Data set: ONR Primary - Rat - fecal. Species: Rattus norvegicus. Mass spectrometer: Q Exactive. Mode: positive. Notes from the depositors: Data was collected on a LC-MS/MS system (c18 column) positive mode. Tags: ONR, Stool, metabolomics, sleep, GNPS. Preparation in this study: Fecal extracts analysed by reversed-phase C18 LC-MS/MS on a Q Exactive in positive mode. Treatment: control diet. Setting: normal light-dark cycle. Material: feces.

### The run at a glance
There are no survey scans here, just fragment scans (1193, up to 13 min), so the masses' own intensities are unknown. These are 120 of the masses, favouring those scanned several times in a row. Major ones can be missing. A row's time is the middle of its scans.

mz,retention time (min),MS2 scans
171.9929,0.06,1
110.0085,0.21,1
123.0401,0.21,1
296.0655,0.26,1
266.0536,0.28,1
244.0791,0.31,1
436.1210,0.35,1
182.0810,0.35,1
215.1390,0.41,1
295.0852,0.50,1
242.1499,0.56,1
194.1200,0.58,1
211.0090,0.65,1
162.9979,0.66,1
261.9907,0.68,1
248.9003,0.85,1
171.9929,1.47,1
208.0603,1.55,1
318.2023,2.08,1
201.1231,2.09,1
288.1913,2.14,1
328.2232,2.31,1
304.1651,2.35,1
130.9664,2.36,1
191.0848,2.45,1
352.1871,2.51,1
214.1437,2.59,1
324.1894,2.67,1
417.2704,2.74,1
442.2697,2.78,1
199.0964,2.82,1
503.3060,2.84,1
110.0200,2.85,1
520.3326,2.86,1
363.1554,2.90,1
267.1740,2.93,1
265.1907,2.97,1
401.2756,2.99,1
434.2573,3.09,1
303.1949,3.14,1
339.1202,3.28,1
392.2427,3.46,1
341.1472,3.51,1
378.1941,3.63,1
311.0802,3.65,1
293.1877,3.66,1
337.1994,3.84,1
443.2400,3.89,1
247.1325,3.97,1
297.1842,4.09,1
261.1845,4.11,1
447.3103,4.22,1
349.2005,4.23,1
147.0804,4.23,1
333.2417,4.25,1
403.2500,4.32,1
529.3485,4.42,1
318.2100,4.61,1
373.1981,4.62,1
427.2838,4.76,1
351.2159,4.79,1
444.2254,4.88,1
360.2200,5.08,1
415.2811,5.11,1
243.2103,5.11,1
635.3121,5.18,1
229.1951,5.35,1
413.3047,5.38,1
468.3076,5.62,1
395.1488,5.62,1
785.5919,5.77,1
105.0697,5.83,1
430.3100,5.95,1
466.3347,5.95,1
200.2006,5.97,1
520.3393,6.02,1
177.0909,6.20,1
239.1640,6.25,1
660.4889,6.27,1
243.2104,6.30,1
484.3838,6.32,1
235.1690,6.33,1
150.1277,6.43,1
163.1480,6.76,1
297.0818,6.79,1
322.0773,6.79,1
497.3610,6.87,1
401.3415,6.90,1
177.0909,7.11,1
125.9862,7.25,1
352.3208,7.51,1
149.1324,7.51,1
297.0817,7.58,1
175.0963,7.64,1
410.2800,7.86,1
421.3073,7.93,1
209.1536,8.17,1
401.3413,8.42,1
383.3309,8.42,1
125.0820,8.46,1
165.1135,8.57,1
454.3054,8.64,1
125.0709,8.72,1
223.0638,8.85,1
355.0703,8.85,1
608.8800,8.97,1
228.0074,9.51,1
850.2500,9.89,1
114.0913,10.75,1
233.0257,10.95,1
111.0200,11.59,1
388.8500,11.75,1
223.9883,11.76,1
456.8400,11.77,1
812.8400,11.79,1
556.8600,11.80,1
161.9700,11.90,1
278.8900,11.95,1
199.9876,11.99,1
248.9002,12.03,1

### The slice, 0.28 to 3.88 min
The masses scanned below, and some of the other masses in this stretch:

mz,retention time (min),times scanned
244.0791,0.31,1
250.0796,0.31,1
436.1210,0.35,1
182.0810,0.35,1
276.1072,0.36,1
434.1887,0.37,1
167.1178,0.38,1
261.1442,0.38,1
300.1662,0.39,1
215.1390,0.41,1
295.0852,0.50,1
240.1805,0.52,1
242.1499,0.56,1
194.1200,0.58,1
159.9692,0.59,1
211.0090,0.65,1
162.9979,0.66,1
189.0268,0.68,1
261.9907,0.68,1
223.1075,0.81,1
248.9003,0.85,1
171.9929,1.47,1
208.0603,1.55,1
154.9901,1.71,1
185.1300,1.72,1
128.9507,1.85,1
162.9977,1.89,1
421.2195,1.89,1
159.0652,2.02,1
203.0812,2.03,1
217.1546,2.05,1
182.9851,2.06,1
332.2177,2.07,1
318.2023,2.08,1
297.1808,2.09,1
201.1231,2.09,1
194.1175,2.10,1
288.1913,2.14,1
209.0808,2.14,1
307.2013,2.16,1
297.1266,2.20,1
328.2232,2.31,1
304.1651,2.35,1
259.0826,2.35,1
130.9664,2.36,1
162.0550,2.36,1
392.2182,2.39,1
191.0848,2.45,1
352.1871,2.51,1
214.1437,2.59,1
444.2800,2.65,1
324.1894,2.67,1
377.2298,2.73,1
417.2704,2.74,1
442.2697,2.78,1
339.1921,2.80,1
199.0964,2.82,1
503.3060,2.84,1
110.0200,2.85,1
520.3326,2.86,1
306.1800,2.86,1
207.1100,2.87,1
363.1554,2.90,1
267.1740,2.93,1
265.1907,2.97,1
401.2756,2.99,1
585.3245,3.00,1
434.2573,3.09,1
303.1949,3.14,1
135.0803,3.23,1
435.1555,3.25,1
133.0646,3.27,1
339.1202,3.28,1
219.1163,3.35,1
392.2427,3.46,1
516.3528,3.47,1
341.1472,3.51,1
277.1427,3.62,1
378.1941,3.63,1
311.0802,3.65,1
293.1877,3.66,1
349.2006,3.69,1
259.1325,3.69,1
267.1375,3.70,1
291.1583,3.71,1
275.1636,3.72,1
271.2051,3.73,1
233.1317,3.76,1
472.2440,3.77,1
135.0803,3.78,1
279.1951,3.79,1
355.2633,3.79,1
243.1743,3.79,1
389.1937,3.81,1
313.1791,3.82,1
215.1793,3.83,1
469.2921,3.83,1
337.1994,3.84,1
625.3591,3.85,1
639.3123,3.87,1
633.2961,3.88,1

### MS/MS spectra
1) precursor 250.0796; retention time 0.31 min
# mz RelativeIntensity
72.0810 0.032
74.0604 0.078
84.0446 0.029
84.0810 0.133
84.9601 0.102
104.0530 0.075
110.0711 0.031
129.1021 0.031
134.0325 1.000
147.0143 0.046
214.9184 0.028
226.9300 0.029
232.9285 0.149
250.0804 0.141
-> Ion C9H13N3NaO4+, likely [M+Na]+ of C9H13N3O4; structure open. Confidence 0.97.
Chance of each structure for C9H13N3O4 [M+Na]+: Deoxycytidine, N=c1ccn(C2CC(O)C(CO)O2)c(O)n1 23%; CC1OC(n2ccc(N)nc2=O)C(O)C1O 4%; not listed 73%
Peaks: 250.0804 C9H13N3NaO4+ precursor; 134.0325 C4H5N3NaO+ (loss of C5H8O3); 84.0810 C5H10N+ (loss of C4H3N2NaO4); 74.0604 C3H8NO+ (loss of C6H5N2NaO3)

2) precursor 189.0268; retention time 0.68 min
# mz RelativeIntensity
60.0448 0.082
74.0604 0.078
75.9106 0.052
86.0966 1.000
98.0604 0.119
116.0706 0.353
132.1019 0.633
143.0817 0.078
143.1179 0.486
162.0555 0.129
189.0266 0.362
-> Ion formula C7H6N2NaO3+; adduct and structure open. Another ion of the same compound would help confirm this. Much of the strong signal is not assigned to this ion.

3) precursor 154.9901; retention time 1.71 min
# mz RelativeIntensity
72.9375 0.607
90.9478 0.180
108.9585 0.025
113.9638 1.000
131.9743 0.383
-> Reads as inorganic or metal-containing ion. Confidence 0.80.

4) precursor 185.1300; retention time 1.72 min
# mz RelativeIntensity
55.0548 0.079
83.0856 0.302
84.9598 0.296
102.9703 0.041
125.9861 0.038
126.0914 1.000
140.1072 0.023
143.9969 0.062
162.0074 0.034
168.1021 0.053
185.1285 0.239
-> Ion C9H17N2O2+, likely [M+H]+ of C9H16N2O2; structure open. Confidence 0.86.
Peaks: 185.1285 C9H17N2O2+ precursor; 168.1021 C9H14NO2+ (loss of NH3); 126.0914 C7H12NO+ (loss of C2H5NO); 83.0856 C6H11+ (loss of C3H6N2O2); 55.0548 C4H7+ (loss of C5H10N2O2)

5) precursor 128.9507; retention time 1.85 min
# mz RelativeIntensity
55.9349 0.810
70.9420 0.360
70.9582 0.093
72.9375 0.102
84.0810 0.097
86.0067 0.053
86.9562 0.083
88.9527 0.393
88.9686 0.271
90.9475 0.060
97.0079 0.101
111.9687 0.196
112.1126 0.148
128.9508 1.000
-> Reads as inorganic or metal-containing ion. Confidence 0.80.

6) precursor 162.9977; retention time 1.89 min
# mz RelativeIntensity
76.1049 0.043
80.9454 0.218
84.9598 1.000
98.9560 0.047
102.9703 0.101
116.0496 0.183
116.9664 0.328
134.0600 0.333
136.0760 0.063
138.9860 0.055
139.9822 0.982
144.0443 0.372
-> Reads as inorganic or metal-containing ion. Confidence 0.80.

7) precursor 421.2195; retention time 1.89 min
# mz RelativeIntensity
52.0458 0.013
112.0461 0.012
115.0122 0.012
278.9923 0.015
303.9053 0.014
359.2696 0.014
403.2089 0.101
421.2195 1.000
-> Tentative composition C21H34NaO7+. Confidence 0.75.
Peaks: 421.2195 C21H34NaO7+ precursor; 403.2089 C21H32NaO6+ (loss of H2O)

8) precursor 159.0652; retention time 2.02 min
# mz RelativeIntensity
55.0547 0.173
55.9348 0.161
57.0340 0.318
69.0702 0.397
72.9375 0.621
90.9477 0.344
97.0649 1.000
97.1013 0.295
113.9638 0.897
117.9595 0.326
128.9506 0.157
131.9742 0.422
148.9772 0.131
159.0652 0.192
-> Tentative composition C7H11O4+. The call may need more than this one scan.

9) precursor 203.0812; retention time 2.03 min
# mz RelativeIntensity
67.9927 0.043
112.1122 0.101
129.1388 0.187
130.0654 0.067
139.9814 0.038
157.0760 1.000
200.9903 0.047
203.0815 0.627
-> Ion C11H11N2O2+, likely [M+H]+ of C11H10N2O2; structure open. Confidence 0.85.
Peaks: 203.0815 C11H11N2O2+ precursor; 157.0760 C10H9N2+ (loss of CH2O2); 130.0654 C9H8N+ (loss of C2H3NO2)

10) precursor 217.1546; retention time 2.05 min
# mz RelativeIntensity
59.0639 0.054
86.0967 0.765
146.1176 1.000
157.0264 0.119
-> Ion C10H21N2O3+, likely [M+H]+ of C10H20N2O3; structure open. Confidence 0.85. Class: Carboxylic acids and derivatives.
Chance of each structure for C10H20N2O3 [M+H]+: COC(=O)C(CC(C)C)NC(=O)C(C)N (in silico) 12%; methyl 2-(ethylcarbamoylamino)-4-methylpentanoate, CCNC(=O)NC(CC(C)C)C(=O)OC 3%; not listed 85%
Peaks: 146.1176 C7H16NO2+ (loss of C3H5NO); 86.0967 C5H12N+ (loss of C5H9NO3)

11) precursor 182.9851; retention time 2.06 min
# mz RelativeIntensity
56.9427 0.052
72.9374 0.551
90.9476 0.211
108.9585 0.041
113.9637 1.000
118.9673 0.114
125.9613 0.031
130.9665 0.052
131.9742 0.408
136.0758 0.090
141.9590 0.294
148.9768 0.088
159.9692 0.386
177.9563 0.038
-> Reads as inorganic or metal-containing ion. Confidence 0.80.

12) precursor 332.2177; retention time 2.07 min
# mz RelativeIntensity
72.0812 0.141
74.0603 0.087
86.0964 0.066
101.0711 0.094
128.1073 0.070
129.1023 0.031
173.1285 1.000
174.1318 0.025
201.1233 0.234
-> Ion C15H30N3O5+, likely [M+H]+ of C15H29N3O5; structure open. Confidence 1.00. Class: Carboxylic acids and derivatives.
Chance of each structure for C15H29N3O5 [M+H]+: Thr-Val-Leu, CC(C)CC(NC(=O)C(NC(=O)C(N)C(C)O)C(C)C)C(=O)O 21%; Thr-Val-Ile, CCC(C)C(NC(=O)C(NC(=O)C(N)C(C)O)C(C)C)C(=O)O 9%; not listed 70%
Peaks: 201.1233 C9H17N2O3+ (loss of C6H13NO2); 173.1285 C8H17N2O2+ (loss of C7H13NO3); 128.1073 C7H14NO+; 101.0711 C4H9N2O+; 86.0964 C5H12N+; 74.0603 C3H8NO+; 72.0812 C4H10N+

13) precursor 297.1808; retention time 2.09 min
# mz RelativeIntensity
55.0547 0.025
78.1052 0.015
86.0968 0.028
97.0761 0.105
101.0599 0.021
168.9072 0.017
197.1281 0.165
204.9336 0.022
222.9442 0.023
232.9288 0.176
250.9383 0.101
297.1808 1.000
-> Tentative composition C15H25N2O4+. Confidence 0.63.
Peaks: 297.1808 C15H25N2O4+ precursor; 197.1281 C10H17N2O2+ (loss of C5H8O2); 101.0599 C5H9O2+ (loss of C10H16N2O2); 97.0761 C5H9N2+; 86.0968 C5H12N+; 55.0547 C4H7+

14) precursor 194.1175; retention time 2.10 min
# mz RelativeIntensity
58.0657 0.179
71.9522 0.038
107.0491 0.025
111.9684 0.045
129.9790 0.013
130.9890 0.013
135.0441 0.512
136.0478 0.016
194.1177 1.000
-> [M]+ of C11H16NO2; a weak lead is (4-carboxyphenyl)methyl-trimethylazanium, C[N+](C)(C)Cc1ccc(C(=O)O)cc1 or something close to it. Confidence 0.52.
Chance of each structure for C11H16NO2 [M]+: (4-carboxyphenyl)methyl-trimethylazanium, C[N+](C)(C)Cc1ccc(C(=O)O)cc1 48%; (3-carboxyphenyl)methyl-trimethylazanium, C[N+](C)(C)Cc1cccc(C(=O)O)c1 6%; not listed 46%
Peaks: 194.1177 C11H16NO2+ precursor; 135.0441 C8H7O2+ (loss of C3H9N); 107.0491 C7H7O+ (loss of C4H9NO); 58.0657 C3H8N+ (loss of C8H8O2)

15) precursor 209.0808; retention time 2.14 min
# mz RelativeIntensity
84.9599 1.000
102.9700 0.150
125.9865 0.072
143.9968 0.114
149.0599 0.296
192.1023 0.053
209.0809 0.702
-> Tentative composition C11H13O4+. This scan alone may not settle the call. Much of the strong signal is not assigned to this ion.

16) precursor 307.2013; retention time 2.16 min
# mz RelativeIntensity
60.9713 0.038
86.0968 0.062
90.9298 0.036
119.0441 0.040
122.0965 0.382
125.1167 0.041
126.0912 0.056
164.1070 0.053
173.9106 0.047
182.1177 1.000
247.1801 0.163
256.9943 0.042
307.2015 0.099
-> Tentative composition C17H27N2O3+. Confidence 0.51.
Peaks: 307.2015 C17H27N2O3+ precursor; 247.1801 C15H23N2O+ (loss of C2H4O2); 182.1177 C10H16NO2+ (loss of C7H11NO); 164.1070 C10H14NO+ (loss of C7H13NO2); 126.0912 C7H12NO+ (loss of C10H15NO2); 122.0965 C8H12N+ (loss of C9H15NO3); 86.0968 C5H12N+

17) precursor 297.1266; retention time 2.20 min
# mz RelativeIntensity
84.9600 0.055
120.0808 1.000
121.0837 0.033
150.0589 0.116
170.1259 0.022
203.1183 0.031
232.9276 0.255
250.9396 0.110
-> Likely H-Phe-Met-OH, CSCCC(NC(=O)C(N)Cc1ccccc1)C(=O)O or a close isomer (C14H20N2O3S, [M+H]+). Confidence 0.74. Class: Carboxylic acids and derivatives.
Peaks: 150.0589 C5H12NO2S+ (loss of C9H9NO); 120.0808 C8H10N+ (loss of C6H11NO3S)

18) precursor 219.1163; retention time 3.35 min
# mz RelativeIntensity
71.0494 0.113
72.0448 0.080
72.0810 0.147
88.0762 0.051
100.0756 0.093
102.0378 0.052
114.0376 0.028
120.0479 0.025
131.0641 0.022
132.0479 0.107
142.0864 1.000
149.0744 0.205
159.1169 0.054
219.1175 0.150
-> Ion C9H19N2O2S+, likely [M+H]+ of C9H18N2O2S; structure open. Confidence 0.98. Class: Carboxylic acids and derivatives.
Chance of each structure for C9H18N2O2S [M+H]+: CC(C)C(=O)NCCC(=O)NCCS (in silico) 16%; N-[3-oxo-3-(2-sulfanylethylamino)propyl]butanamide, CCCC(=O)NCCC(=O)NCCS 8%; not listed 76%
Peaks: 219.1175 C9H19N2O2S+ precursor; 149.0744 C5H13N2OS+ (loss of C4H6O); 142.0864 C7H12NO2+ (loss of C2H7NS); 132.0479 C5H10NOS+ (loss of C4H9NO); 102.0378 C4H8NS+ (loss of C5H11NO2); 100.0756 C5H10NO+ (loss of C4H9NOS); 88.0762 C4H10NO+ (loss of C5H9NOS); 72.0810 C4H10N+ (loss of C5H9NO2S); 72.0448 C3H6NO+ (loss of C6H13NOS); 71.0494 C4H7O+ (loss of C5H12N2OS)

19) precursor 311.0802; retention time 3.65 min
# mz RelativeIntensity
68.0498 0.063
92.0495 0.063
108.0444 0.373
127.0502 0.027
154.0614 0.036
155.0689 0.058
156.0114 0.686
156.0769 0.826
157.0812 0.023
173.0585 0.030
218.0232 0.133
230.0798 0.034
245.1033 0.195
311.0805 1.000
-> Level 2: Sulfadimethoxine | C12H14N4O4S | [M+H]+ | O(C)c1cc(NS(=O)(=O)c2ccc(N)cc2)nc(OC)n1 Ambiguous: Sulfadoxine (COc1ncnc(NS(=O)(=O)c2ccc(N)cc2)c1OC) fits too. Belongs to Benzenoids / Benzene and substituted derivatives.
Peaks: 311.0805 C12H15N4O4S+ precursor; 245.1033 C12H13N4O2+ (loss of H2O2S); 218.0232 C6H8N3O4S+ (loss of C6H7N); 156.0769 C6H10N3O2+ (loss of C6H5NO2S); 156.0114 C6H6NO2S+ (loss of C6H9N3O2); 154.0614 C6H8N3O2+ (loss of C6H7NO2S); 127.0502 C5H7N2O2+ (loss of C7H8N2O2S); 108.0444 C6H6NO+; 92.0495 C6H6N+

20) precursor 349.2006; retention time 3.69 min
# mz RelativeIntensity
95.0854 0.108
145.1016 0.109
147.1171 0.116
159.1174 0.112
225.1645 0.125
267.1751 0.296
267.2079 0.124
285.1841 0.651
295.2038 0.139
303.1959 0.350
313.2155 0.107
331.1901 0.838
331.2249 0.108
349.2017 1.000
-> Ion formula C20H29O5+; adduct and structure open. Confidence 1.00.
Peaks: 349.2017 C20H29O5+ precursor; 331.1901 C20H27O4+ (loss of H2O); 303.1959 C19H27O3+ (loss of CH2O2); 285.1841 C19H25O2+ (loss of CH2O2 + H2O); 267.1751 C19H23O+; 225.1645 C17H21+ (loss of C3H8O5); 159.1174 C12H15+ (loss of C8H14O5); 147.1171 C11H15+; 145.1016 C11H13+; 95.0854 C7H11+

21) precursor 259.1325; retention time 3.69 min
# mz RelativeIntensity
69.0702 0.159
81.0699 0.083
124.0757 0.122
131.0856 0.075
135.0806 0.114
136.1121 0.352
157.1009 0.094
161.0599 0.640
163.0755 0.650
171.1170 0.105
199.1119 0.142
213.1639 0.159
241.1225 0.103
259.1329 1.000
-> Ion formula C16H19O3+; adduct and structure open. Confidence 1.00.
Peaks: 259.1329 C16H19O3+ precursor; 241.1225 C16H17O2+ (loss of H2O); 199.1119 C14H15O+ (loss of C2H4O2); 171.1170 C13H15+ (loss of C3H4O3); 163.0755 C10H11O2+ (loss of C6H8O); 161.0599 C10H9O2+ (loss of C6H10O); 157.1009 C12H13+ (loss of C4H6O3); 135.0806 C9H11O+ (loss of C7H8O2); 131.0856 C10H11+ (loss of C6H8O3); 81.0699 C6H9+ (loss of C10H10O3); 69.0702 C5H9+ (loss of C11H10O3)

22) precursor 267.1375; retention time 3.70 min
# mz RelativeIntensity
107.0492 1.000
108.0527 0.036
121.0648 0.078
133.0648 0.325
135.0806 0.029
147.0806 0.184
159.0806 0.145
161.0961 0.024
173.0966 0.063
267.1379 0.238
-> Ion formula C18H19O2+; adduct and structure open. Confidence 1.00.
Peaks: 267.1379 C18H19O2+ precursor; 173.0966 C12H13O+ (loss of C6H6O); 159.0806 C11H11O+ (loss of C7H8O); 147.0806 C10H11O+ (loss of C8H8O); 133.0648 C9H9O+ (loss of C9H10O); 121.0648 C8H9O+ (loss of C10H10O); 107.0492 C7H7O+ (loss of C11H12O)

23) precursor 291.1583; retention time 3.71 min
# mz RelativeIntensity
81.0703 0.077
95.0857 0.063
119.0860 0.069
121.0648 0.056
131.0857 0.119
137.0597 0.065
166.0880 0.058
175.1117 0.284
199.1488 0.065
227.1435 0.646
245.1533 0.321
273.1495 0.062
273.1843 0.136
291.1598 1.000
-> Tentative composition C17H23O4+. Confidence 0.72.
Peaks: 291.1598 C17H23O4+ precursor; 273.1495 C17H21O3+ (loss of H2O); 245.1533 C16H21O2+ (loss of CH2O2); 227.1435 C16H19O+ (loss of CH2O2 + H2O); 199.1488 C15H19+ (loss of C2H4O4); 175.1117 C12H15O+ (loss of C5H8O3); 137.0597 C8H9O2+ (loss of C9H14O2); 131.0857 C10H11+ (loss of C7H12O4); 121.0648 C8H9O+ (loss of C9H14O3); 119.0860 C9H11+ (loss of C8H12O4); 95.0857 C7H11+ (loss of C10H12O4); 81.0703 C6H9+

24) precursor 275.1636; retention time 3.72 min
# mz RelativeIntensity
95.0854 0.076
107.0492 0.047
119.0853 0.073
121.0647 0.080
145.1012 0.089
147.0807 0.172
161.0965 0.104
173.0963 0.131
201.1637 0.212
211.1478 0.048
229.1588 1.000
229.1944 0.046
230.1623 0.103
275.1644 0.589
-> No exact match. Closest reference: 7-hydroxy-1,4a-dimethyl-9-oxo-7-propan-2-yl-2,3,4,4b,5,6,10,10a-octahydrophenanthrene-1-carboxylic acid, CC(C)C1(O)C=C2C(=O)CC3C(C)(C(=O)O)CCCC3(C)C2CC1 ([M+H-H2O]+ 317.2111), shifted by -42.0470 (-C3H6). Ion formula C17H23O3+. The link is tentative.
Peaks: 275.1644 C17H23O3+ precursor; 229.1588 C16H21O+ (loss of CH2O2); 211.1478 C16H19+ (loss of CH2O2 + H2O); 201.1637 C15H21+ (loss of C2H2O3); 173.0963 C12H13O+ (loss of C5H10O2); 161.0965 C11H13O+ (loss of C6H10O2); 147.0807 C10H11O+ (loss of C7H12O2); 145.1012 C11H13+ (loss of C6H10O3); 121.0647 C8H9O+ (loss of C9H14O2); 119.0853 C9H11+ (loss of C8H12O3); 107.0492 C7H7O+ (loss of C10H16O2); 95.0854 C7H11+ (loss of C10H12O3)

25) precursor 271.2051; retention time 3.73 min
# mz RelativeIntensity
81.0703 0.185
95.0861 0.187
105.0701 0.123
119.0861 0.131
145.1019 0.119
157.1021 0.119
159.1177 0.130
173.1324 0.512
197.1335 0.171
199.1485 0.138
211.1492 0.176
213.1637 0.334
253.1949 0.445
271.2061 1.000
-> Ion formula C19H27O+; adduct and structure open. Confidence 1.00.
Peaks: 271.2061 C19H27O+ precursor; 253.1949 C19H25+ (loss of H2O); 213.1637 C16H21+ (loss of C3H6O); 211.1492 C16H19+ (loss of C3H8O); 199.1485 C15H19+ (loss of C4H8O); 197.1335 C15H17+ (loss of C4H10O); 173.1324 C13H17+ (loss of C6H10O); 159.1177 C12H15+ (loss of C7H12O); 157.1021 C12H13+ (loss of C7H14O); 145.1019 C11H13+ (loss of C8H14O); 119.0861 C9H11+ (loss of C10H16O); 105.0701 C8H9+ (loss of C11H18O); 95.0861 C7H11+ (loss of C12H16O); 81.0703 C6H9+ (loss of C13H18O)

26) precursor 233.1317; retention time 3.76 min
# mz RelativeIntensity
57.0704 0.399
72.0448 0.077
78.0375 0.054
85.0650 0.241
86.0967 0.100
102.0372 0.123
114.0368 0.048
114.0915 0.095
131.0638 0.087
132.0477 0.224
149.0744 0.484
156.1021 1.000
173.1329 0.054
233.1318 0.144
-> Ion C10H21N2O2S+, likely [M+H]+ of C10H20N2O2S; structure open. Confidence 0.99. Class: Carboxylic acids and derivatives.
Chance of each structure for C10H20N2O2S [M+H]+: CCC(C)C(=O)NCCC(=O)NCCS (in silico) 15%; not listed 85%
Peaks: 233.1318 C10H21N2O2S+ precursor; 156.1021 C8H14NO2+ (loss of C2H7NS); 149.0744 C5H13N2OS+ (loss of C5H8O); 132.0477 C5H10NOS+ (loss of C5H11NO); 131.0638 C5H11N2S+ (loss of C5H10O2); 114.0915 C6H12NO+ (loss of C4H9NOS); 114.0368 C5H8NS+ (loss of C5H13NO2); 102.0372 C4H8NS+ (loss of C6H13NO2); 86.0967 C5H12N+ (loss of C5H9NO2S); 85.0650 C5H9O+ (loss of C5H12N2OS); 78.0375 C2H8NS+ (loss of C8H13NO2); 72.0448 C3H6NO+ (loss of C7H15NOS); 57.0704 C4H9+ (loss of C6H12N2O2S)

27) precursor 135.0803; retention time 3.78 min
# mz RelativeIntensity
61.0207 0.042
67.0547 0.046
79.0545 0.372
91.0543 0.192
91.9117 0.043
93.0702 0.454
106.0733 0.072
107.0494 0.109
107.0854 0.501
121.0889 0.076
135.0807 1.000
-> Ion formula C9H11O+; adduct and structure open. Confidence 1.00.
Peaks: 135.0807 C9H11O+ precursor; 107.0854 C8H11+ (loss of CO); 107.0494 C7H7O+ (loss of C2H4); 93.0702 C7H9+ (loss of C2H2O); 91.0543 C7H7+ (loss of C2H4O); 79.0545 C6H7+ (loss of C3H4O); 67.0547 C5H7+ (loss of C4H4O)

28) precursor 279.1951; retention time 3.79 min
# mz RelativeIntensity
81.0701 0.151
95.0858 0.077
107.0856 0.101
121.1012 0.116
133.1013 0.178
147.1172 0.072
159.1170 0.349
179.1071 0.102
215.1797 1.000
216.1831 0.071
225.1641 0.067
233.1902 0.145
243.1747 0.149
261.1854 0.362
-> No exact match. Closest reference: Haageanolide, C=C1C(=O)OC2C=C(C)CCC=C(C)C(O)CC12 ([M+H]+ 249.1485), shifted by +30.0470 (+C2H6). Ion C17H27O3+, neutral C17H26O3. The formula is firmer than the structure.
Peaks: 261.1854 C17H25O2+ (loss of H2O); 243.1747 C17H23O+ (loss of 2 H2O); 233.1902 C16H25O+ (loss of CH2O2); 225.1641 C17H21+ (loss of 3 H2O); 215.1797 C16H23+ (loss of CH2O2 + H2O); 159.1170 C12H15+ (loss of C5H12O3); 133.1013 C10H13+ (loss of C7H14O3); 121.1012 C9H13+ (loss of C8H14O3); 107.0856 C8H11+ (loss of C9H16O3); 95.0858 C7H11+ (loss of C10H16O3); 81.0701 C6H9+ (loss of C11H18O3)

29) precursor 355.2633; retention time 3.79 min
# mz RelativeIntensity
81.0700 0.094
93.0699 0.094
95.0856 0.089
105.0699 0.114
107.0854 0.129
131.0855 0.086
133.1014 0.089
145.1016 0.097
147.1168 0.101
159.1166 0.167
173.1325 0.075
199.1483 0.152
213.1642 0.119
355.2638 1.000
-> Ion formula C24H35O2+; adduct and structure open. Confidence 1.00. Class: Steroids and steroid derivatives.
Peaks: 355.2638 C24H35O2+ precursor; 213.1642 C16H21+ (loss of C8H14O2); 199.1483 C15H19+ (loss of C9H16O2); 173.1325 C13H17+ (loss of C11H18O2); 159.1166 C12H15+ (loss of C12H20O2); 147.1168 C11H15+; 145.1016 C11H13+; 133.1014 C10H13+; 131.0855 C10H11+; 107.0854 C8H11+; 105.0699 C8H9+; 95.0856 C7H11+; 93.0699 C7H9+; 81.0700 C6H9+

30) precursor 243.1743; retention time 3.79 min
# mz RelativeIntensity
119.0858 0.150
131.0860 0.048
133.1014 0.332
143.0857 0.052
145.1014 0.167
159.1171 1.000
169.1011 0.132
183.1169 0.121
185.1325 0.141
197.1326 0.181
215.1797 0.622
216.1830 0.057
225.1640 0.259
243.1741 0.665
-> Elutes with scan 28, and the two masses fit one molecule, C17H26O3, as [M+H]+ there and [M+H-2H2O]+ here. So this ion is probably C17H23O+.
Peaks: 243.1741 C17H23O+ precursor; 225.1640 C17H21+ (loss of H2O); 215.1797 C16H23+ (loss of CO); 197.1326 C15H17+ (loss of C2H6O); 185.1325 C14H17+ (loss of C3H6O); 183.1169 C14H15+ (loss of C3H8O); 169.1011 C13H13+ (loss of C4H10O); 159.1171 C12H15+ (loss of C5H8O); 145.1014 C11H13+ (loss of C6H10O); 143.0857 C11H11+ (loss of C6H12O); 133.1014 C10H13+ (loss of C7H10O); 131.0860 C10H11+ (loss of C7H12O); 119.0858 C9H11+ (loss of C8H12O)

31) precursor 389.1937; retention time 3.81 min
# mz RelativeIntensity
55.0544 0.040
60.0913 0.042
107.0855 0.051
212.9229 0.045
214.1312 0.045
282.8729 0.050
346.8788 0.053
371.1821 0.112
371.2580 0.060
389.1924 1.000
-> Tentative composition C20H30NaO6+.

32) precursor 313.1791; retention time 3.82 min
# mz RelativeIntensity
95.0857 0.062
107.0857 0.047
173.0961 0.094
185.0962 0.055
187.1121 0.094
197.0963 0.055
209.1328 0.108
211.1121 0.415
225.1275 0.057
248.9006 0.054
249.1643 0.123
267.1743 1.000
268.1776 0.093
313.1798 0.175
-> Ion formula C20H25O3+; adduct and structure open. Confidence 1.00.
Peaks: 313.1798 C20H25O3+ precursor; 267.1743 C19H23O+ (loss of CH2O2); 249.1643 C19H21+ (loss of CH2O2 + H2O); 225.1275 C16H17O+ (loss of C4H8O2); 211.1121 C15H15O+ (loss of C5H10O2); 209.1328 C16H17+ (loss of C4H8O3); 197.0963 C14H13O+ (loss of C6H12O2); 187.1121 C13H15O+ (loss of C7H10O2); 185.0962 C13H13O+ (loss of C7H12O2); 173.0961 C12H13O+ (loss of C8H12O2); 107.0857 C8H11+; 95.0857 C7H11+

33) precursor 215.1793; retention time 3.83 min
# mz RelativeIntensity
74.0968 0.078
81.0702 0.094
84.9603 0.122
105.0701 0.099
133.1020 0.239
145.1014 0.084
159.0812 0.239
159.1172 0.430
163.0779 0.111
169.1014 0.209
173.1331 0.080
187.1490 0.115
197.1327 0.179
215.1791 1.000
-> Ion formula C16H23+; adduct and structure open. This scan alone may not settle the call. Confidence 0.96.
Peaks: 215.1791 C16H23+ precursor; 187.1490 C14H19+ (loss of C2H4); 173.1331 C13H17+ (loss of C3H6); 159.1172 C12H15+ (loss of C4H8); 145.1014 C11H13+ (loss of C5H10); 133.1020 C10H13+ (loss of C6H10); 105.0701 C8H9+ (loss of C8H14); 81.0702 C6H9+ (loss of C10H14)

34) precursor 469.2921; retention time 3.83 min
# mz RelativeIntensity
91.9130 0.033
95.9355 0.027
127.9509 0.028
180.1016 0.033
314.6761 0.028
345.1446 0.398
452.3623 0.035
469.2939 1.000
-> Tentative composition C27H42NaO5+. Another ion of the same compound would help confirm this.

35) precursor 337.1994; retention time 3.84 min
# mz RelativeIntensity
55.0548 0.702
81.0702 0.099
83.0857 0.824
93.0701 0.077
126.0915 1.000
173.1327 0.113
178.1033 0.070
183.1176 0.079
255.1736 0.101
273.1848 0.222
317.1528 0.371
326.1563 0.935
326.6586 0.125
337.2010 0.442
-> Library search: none. No formula scored well. Mass differences fit CH2O2 + H2O to 273.1848. Small ions: 173.1327 C13H17+, 126.0915 C7H12NO+, 93.0701 C7H9+, 83.0857 C6H11+, 81.0702 C6H9+, 55.0548 C4H7+.

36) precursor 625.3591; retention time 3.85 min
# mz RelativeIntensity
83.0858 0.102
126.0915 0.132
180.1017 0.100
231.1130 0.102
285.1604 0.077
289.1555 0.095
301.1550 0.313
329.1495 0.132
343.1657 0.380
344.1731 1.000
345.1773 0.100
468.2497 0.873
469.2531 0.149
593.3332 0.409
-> Ion C34H49N4O7+, likely [M+H]+ of C34H48N4O7; structure open. Confidence 0.98. Class: Tetrapyrroles and derivatives.
Peaks: 593.3332 C33H45N4O6+ (loss of CH4O); 468.2497 C26H34N3O5+ (loss of C8H15NO2); 344.1731 C19H24N2O4+•; 343.1657 C19H23N2O4+; 329.1495 C18H21N2O4+; 301.1550 C17H21N2O3+; 289.1555 C16H21N2O3+; 285.1604 C17H21N2O2+; 231.1130 C13H15N2O2+; 180.1017 C10H14NO2+; 126.0915 C7H12NO+; 83.0858 C6H11+

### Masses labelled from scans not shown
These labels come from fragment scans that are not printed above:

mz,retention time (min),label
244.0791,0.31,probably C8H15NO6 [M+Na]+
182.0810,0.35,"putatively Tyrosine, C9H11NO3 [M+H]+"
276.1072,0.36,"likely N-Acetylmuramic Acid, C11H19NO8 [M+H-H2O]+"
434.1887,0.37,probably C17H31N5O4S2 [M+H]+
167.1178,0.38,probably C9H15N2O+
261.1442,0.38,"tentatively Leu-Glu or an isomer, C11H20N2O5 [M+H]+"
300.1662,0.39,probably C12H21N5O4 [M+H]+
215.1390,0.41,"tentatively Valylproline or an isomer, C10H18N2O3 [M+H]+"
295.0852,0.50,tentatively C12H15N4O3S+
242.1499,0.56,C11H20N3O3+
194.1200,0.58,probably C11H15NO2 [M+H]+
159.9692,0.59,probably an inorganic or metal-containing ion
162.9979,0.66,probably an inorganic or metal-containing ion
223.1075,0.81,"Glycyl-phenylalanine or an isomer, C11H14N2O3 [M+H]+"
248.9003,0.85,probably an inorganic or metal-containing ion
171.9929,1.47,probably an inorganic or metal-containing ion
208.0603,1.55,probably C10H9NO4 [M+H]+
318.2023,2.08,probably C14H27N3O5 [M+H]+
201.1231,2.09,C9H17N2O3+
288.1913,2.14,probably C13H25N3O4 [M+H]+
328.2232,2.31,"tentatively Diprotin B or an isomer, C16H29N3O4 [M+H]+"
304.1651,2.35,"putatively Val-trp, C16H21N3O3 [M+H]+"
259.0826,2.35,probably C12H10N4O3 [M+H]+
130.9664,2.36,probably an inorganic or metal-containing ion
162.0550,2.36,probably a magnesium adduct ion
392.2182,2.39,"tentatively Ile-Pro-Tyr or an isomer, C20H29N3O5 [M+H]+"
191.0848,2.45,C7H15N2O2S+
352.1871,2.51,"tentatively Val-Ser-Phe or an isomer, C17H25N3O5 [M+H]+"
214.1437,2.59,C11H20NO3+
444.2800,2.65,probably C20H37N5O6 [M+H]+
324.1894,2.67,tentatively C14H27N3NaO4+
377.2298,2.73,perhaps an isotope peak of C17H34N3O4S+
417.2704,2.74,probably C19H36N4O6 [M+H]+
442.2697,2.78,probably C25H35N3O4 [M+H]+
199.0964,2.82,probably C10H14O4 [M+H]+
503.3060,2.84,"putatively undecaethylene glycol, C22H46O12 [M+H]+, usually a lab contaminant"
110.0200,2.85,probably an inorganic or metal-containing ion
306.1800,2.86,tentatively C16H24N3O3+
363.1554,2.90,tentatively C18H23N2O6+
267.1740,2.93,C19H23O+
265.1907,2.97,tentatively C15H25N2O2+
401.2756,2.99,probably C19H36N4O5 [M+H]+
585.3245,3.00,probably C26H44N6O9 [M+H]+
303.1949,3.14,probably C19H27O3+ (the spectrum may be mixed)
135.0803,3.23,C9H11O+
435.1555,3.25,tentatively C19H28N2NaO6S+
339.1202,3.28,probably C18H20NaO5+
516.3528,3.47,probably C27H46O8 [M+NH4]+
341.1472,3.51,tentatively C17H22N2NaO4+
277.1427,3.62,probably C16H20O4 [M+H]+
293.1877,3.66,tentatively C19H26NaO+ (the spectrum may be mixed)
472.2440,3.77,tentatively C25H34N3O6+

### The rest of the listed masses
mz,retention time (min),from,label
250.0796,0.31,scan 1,probably C9H13N3O4 [M+Na]+
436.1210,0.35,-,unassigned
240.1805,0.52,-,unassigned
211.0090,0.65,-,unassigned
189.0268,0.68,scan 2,probably C7H6N2NaO3+ (the spectrum may be mixed)
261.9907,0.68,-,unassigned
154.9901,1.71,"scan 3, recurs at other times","probably an inorganic or metal-containing ion (perhaps background, or a peak's tail)"
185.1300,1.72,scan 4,probably C9H16N2O2 [M+H]+
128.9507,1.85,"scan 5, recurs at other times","probably an inorganic or metal-containing ion (perhaps background, or a peak's tail)"
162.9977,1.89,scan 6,probably an inorganic or metal-containing ion
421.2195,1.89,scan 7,tentatively C21H34NaO7+
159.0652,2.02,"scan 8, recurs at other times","tentatively C7H11O4+ (perhaps background, or a peak's tail)"
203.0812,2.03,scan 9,probably C11H10N2O2 [M+H]+
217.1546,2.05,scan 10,probably C10H20N2O3 [M+H]+
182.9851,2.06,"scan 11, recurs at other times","probably an inorganic or metal-containing ion (perhaps background, or a peak's tail)"
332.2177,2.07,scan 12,probably C15H29N3O5 [M+H]+
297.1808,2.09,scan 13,tentatively C15H25N2O4+
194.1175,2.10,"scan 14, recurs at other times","tentatively (4-carboxyphenyl)methyl-trimethylazanium or an isomer, C11H16NO2 [M]+, usually a lab contaminant (perhaps background, or a peak's tail)"
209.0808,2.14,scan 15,tentatively C11H13O4+ (the spectrum may be mixed)
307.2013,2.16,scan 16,tentatively C17H27N2O3+
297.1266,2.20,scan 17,"likely H-Phe-Met-OH or an isomer, C14H20N2O3S [M+H]+"
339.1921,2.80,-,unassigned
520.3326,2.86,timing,"probably [M+NH4]+ of the molecule that gives 503.3060 (putatively undecaethylene glycol), usually a lab contaminant"
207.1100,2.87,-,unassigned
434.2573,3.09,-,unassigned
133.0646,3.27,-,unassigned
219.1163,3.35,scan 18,probably C9H18N2O2S [M+H]+
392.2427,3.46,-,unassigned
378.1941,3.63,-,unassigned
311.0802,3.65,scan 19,"putatively Sulfadimethoxine or an isomer, C12H14N4O4S [M+H]+, often an added standard"
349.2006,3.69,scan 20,C20H29O5+
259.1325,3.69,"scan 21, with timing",probably [M+H-H2O]+ of the molecule that gives 277.1427 (C16H20O4)
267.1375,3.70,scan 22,C18H19O2+
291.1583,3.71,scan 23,tentatively C17H23O4+
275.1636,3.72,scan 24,C17H23O3+
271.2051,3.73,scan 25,C19H27O+
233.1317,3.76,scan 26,probably C10H20N2O2S [M+H]+
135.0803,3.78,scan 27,C9H11O+
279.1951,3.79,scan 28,probably C17H26O3 [M+H]+
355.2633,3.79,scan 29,C24H35O2+
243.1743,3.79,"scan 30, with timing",probably [M+H-2H2O]+ of the molecule that gives 279.1951 (C17H26O3)
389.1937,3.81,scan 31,tentatively C20H30NaO6+
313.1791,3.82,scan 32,C20H25O3+
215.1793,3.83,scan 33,probably C16H23+
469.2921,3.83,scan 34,tentatively C27H42NaO5+
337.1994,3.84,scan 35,unassigned
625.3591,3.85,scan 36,probably C34H48N4O7 [M+H]+
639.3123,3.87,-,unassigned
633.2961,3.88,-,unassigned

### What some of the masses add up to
- At 2.84 min, 2 masses probably come from one molecule, putatively undecaethylene glycol (C22H46O12), usually a lab contaminant: 503.3060 [M+H]+ and 520.3326 [M+NH4]+.
- At 3.62 min, 2 masses probably come from one molecule, C16H20O4: 277.1427 [M+H]+ and 259.1325 [M+H-H2O]+.
- At 3.79 min, 2 masses probably come from one molecule, C17H26O3: 279.1951 [M+H]+ and 243.1743 [M+H-2H2O]+.